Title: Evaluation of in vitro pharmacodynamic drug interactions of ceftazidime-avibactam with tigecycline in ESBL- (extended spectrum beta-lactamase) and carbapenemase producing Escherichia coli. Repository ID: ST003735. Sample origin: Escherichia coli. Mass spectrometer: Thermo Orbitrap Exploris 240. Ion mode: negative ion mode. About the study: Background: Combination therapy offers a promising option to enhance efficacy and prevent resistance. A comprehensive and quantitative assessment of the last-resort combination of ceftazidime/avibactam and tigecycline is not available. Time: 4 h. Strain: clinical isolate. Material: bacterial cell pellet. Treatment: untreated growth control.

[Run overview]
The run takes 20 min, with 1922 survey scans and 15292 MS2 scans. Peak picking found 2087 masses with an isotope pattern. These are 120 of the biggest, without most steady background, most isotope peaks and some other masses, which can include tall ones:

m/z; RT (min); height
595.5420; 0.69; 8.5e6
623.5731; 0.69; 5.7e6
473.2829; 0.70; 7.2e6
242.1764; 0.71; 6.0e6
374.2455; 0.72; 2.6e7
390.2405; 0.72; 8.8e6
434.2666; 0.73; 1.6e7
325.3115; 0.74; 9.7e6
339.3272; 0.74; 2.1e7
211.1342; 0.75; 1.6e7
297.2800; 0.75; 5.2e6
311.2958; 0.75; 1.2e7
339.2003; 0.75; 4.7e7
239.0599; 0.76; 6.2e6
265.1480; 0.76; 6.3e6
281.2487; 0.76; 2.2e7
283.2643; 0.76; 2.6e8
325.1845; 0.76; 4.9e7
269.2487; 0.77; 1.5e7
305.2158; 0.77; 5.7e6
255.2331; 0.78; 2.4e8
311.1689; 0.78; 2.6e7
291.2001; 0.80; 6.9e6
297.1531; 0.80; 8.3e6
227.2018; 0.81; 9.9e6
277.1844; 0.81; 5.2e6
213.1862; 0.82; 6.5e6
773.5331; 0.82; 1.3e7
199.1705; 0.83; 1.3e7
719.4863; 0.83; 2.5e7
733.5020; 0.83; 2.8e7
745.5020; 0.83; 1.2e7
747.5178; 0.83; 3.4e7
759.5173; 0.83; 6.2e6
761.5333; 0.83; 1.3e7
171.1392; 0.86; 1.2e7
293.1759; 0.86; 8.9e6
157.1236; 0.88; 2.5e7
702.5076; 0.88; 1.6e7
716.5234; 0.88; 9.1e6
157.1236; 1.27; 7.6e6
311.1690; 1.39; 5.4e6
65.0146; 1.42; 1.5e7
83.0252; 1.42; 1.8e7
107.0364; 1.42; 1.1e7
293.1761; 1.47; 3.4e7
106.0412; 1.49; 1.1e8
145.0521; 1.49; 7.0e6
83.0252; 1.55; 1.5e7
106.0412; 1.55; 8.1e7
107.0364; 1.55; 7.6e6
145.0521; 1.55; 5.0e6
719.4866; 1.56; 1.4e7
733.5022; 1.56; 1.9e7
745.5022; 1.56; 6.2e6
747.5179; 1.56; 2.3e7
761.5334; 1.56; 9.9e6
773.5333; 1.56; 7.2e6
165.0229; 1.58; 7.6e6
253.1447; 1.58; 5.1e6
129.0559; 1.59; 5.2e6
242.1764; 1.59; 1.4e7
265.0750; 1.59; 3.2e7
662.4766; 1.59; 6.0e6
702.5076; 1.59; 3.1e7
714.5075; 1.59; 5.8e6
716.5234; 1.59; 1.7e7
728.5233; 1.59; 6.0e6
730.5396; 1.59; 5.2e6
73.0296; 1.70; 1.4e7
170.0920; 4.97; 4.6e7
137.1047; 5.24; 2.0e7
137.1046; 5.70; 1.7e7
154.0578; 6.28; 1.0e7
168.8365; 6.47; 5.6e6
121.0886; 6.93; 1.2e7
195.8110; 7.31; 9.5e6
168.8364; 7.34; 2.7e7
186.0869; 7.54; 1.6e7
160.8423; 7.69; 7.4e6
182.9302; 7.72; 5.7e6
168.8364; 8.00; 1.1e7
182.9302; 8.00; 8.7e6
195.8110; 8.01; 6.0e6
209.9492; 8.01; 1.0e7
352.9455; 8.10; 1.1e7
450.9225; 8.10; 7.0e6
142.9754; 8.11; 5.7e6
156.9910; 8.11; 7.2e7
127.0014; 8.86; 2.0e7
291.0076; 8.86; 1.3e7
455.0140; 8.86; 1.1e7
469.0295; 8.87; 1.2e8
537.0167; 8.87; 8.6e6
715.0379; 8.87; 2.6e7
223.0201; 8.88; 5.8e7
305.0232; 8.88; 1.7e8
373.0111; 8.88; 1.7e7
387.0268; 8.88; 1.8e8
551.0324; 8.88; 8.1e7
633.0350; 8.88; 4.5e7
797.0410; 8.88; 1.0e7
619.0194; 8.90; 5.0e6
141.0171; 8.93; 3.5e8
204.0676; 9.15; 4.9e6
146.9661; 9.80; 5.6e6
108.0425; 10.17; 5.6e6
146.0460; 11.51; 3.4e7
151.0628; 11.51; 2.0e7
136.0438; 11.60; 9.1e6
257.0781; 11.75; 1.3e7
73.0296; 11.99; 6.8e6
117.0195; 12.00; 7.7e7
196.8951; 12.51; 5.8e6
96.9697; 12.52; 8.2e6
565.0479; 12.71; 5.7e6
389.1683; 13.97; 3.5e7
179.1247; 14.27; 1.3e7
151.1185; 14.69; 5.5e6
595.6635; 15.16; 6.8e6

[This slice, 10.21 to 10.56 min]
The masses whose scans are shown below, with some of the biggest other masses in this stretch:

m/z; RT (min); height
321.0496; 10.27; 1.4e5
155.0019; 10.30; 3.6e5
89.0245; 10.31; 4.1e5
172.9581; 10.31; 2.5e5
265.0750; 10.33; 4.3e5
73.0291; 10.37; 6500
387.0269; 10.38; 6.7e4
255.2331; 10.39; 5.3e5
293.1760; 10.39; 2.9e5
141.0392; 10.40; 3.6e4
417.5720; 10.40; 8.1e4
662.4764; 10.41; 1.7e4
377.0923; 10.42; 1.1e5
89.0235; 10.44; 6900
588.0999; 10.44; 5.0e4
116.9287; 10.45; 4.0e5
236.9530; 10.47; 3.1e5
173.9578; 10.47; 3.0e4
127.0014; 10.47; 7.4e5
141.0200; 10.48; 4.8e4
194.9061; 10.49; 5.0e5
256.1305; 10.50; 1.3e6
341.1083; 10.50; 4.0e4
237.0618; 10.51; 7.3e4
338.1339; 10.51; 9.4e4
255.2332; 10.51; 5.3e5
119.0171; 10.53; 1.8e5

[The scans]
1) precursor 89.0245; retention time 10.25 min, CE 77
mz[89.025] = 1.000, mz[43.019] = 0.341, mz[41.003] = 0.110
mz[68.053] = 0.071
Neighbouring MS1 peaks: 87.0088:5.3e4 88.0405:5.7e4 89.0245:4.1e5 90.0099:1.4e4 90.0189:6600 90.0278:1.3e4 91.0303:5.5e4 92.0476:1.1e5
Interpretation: Composition C3H5O3-; not identified further. (p = 1.00).
Annotated peaks:
- m/z 89.025 C3H5O3- (precursor)
- m/z 43.019 C2H3O- loss of CH2O2
- m/z 41.003 C2HO- loss of CH4O2

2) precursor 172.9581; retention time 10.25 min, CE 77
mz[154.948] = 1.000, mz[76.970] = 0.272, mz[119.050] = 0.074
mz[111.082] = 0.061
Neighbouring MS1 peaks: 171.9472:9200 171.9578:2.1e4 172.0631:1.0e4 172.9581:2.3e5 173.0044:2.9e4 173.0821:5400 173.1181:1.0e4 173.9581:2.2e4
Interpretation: Likely inorganic or metal-containing ion. (p = 0.80)

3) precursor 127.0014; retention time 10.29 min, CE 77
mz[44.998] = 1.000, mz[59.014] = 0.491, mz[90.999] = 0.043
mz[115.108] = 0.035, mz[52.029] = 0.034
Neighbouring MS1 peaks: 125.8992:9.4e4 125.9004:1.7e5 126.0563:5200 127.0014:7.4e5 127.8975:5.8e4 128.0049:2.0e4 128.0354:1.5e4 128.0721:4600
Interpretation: Reads as salt cluster ion (C3H4O4Na-). A better scan would help confirm this. (p = 0.95)

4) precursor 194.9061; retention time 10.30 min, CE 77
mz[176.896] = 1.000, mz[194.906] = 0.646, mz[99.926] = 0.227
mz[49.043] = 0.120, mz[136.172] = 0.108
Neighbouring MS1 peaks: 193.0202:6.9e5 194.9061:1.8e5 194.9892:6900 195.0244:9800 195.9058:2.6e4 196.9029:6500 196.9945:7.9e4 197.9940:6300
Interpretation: Likely inorganic or metal-containing ion. (p = 0.65)

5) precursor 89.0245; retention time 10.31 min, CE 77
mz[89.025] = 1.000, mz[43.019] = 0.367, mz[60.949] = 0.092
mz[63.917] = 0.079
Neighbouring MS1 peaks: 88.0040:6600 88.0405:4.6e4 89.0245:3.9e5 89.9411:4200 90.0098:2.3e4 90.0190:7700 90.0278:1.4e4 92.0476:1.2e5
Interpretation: Composition C3H5O3-; not identified further. (p = 1.00).
Annotated peaks:
- m/z 89.025 C3H5O3- (precursor)
- m/z 43.019 C2H3O- loss of CH2O2

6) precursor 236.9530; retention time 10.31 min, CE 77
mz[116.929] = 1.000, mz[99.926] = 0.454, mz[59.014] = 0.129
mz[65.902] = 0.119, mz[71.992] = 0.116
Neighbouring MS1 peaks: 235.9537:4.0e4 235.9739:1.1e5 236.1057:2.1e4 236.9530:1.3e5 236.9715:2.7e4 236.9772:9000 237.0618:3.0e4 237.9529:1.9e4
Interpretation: Likely inorganic or metal-containing ion. A better scan would help confirm this. (p = 0.78)

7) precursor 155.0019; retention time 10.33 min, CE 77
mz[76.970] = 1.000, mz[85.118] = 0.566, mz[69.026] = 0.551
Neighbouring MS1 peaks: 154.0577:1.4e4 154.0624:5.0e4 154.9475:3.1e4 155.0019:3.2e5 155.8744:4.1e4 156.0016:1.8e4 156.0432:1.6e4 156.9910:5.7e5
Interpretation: Ion formula probably C3H7O5S-.

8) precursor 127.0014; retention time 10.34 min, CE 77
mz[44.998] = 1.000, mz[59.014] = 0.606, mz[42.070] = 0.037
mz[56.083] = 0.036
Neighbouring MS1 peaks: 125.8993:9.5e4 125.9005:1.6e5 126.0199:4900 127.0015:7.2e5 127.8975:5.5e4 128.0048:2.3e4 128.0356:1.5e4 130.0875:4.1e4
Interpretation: Reads as salt cluster ion (C3H4O4Na-). A better scan would help confirm this. (p = 0.95)

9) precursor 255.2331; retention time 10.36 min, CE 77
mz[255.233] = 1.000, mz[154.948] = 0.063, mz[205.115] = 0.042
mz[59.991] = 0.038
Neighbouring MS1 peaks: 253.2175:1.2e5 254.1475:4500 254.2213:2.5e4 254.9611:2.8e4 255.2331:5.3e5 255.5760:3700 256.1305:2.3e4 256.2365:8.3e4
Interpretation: Composition C16H31O2-; not identified further.

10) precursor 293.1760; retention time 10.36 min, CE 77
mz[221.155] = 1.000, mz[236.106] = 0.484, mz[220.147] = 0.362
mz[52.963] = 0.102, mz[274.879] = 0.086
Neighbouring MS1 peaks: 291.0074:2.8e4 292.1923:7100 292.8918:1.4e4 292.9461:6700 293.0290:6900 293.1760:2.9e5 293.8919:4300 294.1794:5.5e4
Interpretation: Candidate ion formulas, none certain: C17H25O4- 0.85. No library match.

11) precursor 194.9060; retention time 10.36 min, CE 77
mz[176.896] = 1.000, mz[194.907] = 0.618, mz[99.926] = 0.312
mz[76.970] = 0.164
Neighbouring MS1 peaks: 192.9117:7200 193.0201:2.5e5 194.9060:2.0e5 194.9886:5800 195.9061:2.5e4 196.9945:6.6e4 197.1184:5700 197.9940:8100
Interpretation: Likely inorganic or metal-containing ion. (p = 0.80)

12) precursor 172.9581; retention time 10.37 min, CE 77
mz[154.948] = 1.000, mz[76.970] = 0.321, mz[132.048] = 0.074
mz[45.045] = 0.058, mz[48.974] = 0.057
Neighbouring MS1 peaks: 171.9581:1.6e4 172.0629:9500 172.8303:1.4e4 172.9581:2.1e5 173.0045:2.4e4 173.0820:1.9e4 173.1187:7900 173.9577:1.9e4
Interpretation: Composition C2H5O5S2-; not identified further. A better scan would help confirm this. (p = 0.92).
Annotated peaks:
- m/z 154.948 C2H3O4S2- loss of H2O
- m/z 76.970 CHO2S- loss of CH4O3S

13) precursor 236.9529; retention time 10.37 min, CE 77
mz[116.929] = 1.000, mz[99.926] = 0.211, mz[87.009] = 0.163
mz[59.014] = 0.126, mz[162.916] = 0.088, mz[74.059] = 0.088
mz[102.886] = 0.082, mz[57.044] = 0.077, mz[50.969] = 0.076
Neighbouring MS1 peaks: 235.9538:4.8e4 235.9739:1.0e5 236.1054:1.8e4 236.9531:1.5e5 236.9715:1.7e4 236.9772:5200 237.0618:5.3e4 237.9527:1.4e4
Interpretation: Likely inorganic or metal-containing ion. A better scan would help confirm this. (p = 0.78)

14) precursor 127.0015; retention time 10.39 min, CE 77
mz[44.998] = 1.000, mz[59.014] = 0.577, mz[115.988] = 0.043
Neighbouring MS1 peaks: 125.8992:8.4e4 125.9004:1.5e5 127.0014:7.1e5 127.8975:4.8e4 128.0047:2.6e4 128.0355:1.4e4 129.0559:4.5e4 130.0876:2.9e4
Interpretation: Reads as salt cluster ion (C3H4O4Na-). A better scan would help confirm this. (p = 0.95)

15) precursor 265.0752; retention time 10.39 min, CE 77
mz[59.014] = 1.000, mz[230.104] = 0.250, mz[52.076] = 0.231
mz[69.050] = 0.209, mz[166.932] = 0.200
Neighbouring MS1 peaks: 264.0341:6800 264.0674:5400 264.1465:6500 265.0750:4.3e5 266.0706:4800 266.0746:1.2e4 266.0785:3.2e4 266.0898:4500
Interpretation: Ion formula probably C10H17O6S-. (p = 0.52).
Annotated peaks:
- m/z 59.014 C2H3O2-

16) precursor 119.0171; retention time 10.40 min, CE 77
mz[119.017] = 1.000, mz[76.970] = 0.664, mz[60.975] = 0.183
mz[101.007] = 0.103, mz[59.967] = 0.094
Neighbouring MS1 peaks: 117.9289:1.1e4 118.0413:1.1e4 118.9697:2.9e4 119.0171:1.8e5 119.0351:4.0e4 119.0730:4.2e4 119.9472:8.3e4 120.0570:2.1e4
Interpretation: Ion formula probably C4H7O2S-. (p = 0.51). Likely class: Sulfonyls.
Annotated peaks:
- m/z 119.017 C4H7O2S- (precursor)
- m/z 101.007 C4H5OS- loss of H2O
- m/z 76.970 CHO2S- loss of C3H6
- m/z 60.975 CHOS- loss of C3H6O

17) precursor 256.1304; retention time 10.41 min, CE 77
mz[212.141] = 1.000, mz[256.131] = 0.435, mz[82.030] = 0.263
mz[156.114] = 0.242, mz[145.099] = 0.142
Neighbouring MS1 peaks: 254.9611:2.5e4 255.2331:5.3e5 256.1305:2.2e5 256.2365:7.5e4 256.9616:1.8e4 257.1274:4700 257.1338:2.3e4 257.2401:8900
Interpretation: Tentatively PyroGlu-Lys, NCCCCC(NC(=O)C1CCC(=O)N1)C(=O)O or a related isomer (C11H19N3O4, [M-H]-). (p = 0.70).
Annotated peaks:
- m/z 256.131 C11H18N3O4- (precursor)
- m/z 212.141 C10H18N3O2- loss of CO2
- m/z 156.114 C7H14N3O-
- m/z 145.099 C6H13N2O2-
- m/z 82.030 C4H4NO-

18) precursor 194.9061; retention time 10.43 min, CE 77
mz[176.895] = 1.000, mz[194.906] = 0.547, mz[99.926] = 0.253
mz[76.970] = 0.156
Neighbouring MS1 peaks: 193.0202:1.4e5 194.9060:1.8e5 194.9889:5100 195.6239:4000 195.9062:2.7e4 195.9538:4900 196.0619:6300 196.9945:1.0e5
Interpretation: Likely inorganic or metal-containing ion. (p = 0.80)

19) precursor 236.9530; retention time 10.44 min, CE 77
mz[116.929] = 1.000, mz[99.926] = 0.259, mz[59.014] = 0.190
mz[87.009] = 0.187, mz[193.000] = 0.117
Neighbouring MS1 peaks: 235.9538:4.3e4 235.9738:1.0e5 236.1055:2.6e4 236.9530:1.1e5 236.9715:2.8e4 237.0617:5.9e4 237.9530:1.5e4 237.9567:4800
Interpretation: No formula scored well. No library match.

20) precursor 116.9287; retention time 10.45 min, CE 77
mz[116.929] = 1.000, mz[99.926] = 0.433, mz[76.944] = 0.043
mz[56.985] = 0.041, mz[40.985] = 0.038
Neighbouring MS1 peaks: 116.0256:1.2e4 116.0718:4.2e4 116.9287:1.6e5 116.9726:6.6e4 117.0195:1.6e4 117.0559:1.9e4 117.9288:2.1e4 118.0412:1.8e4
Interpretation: Likely inorganic or metal-containing ion. (p = 0.65)

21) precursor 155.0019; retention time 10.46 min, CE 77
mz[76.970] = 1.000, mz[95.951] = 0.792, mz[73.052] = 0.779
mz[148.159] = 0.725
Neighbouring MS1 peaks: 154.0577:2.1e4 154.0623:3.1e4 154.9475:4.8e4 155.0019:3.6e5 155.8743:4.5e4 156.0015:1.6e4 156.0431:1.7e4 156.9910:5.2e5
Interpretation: Ion formula probably C3H7O5S-.

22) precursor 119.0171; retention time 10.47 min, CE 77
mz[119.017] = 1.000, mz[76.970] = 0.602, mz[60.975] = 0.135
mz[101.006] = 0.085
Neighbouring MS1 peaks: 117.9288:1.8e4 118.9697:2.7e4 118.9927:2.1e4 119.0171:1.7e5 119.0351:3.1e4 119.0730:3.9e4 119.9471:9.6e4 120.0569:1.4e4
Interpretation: Ion formula probably C4H7O2S-. (p = 0.51).
Annotated peaks:
- m/z 119.017 C4H7O2S- (precursor)
- m/z 101.006 C4H5OS- loss of H2O
- m/z 76.970 CHO2S- loss of C3H6
- m/z 60.975 CHOS- loss of C3H6O

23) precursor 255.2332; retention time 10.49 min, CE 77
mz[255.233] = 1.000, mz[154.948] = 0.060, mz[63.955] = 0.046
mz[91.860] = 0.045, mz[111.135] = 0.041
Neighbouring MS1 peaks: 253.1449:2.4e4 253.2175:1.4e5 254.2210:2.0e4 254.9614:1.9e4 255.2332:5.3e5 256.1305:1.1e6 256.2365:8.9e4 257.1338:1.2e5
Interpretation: Composition C16H31O2-; not identified further.

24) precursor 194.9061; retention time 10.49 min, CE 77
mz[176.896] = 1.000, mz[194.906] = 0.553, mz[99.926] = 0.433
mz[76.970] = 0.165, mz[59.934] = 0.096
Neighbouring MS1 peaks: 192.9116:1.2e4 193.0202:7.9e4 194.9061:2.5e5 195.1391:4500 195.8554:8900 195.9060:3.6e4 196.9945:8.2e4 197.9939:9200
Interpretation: Likely inorganic or metal-containing ion. (p = 0.80)

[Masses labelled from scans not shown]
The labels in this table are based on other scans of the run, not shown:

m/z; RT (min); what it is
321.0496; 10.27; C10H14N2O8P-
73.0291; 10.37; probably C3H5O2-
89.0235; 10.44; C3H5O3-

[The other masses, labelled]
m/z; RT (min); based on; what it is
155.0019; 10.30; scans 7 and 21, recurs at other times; tentatively C3H7O5S- (perhaps background, or a peak's tail)
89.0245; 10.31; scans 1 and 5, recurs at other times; C3H5O3- (perhaps background, or a peak's tail)
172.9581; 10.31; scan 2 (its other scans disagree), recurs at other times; probably an inorganic or metal-containing ion (perhaps background, or a peak's tail)
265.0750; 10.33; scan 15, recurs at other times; tentatively C10H17O6S- (perhaps background, or a peak's tail)
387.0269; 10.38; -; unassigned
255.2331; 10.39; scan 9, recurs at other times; probably C16H31O2- (perhaps background, or a peak's tail)
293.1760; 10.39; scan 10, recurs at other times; unassigned (perhaps background, or a peak's tail)
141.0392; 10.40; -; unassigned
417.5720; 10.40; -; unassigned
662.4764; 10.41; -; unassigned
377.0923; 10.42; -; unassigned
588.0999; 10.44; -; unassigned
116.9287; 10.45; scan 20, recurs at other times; probably an inorganic or metal-containing ion (perhaps background, or a peak's tail)
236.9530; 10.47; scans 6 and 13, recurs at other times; probably an inorganic or metal-containing ion (perhaps background, or a peak's tail)
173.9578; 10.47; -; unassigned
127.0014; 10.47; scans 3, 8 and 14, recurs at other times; probably a salt cluster ion (perhaps background, or a peak's tail)
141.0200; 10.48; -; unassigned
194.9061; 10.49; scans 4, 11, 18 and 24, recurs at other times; probably an inorganic or metal-containing ion (perhaps background, or a peak's tail)
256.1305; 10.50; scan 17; tentatively PyroGlu-Lys or an isomer, C11H19N3O4 [M-H]-
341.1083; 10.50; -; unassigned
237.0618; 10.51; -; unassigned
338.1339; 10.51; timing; probably [M-H+CH3COONa]- of the molecule that gives 256.1305 (tentatively PyroGlu-Lys or an isomer)
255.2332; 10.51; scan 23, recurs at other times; probably C16H31O2- (perhaps background, or a peak's tail)
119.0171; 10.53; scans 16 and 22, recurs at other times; tentatively C4H7O2S- (perhaps background, or a peak's tail)

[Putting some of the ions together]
- At 10.50 min, 2 masses probably come from one molecule, tentatively PyroGlu-Lys or an isomer (C11H19N3O4): 256.1305 [M-H]- and 338.1339 [M-H+CH3COONa]-.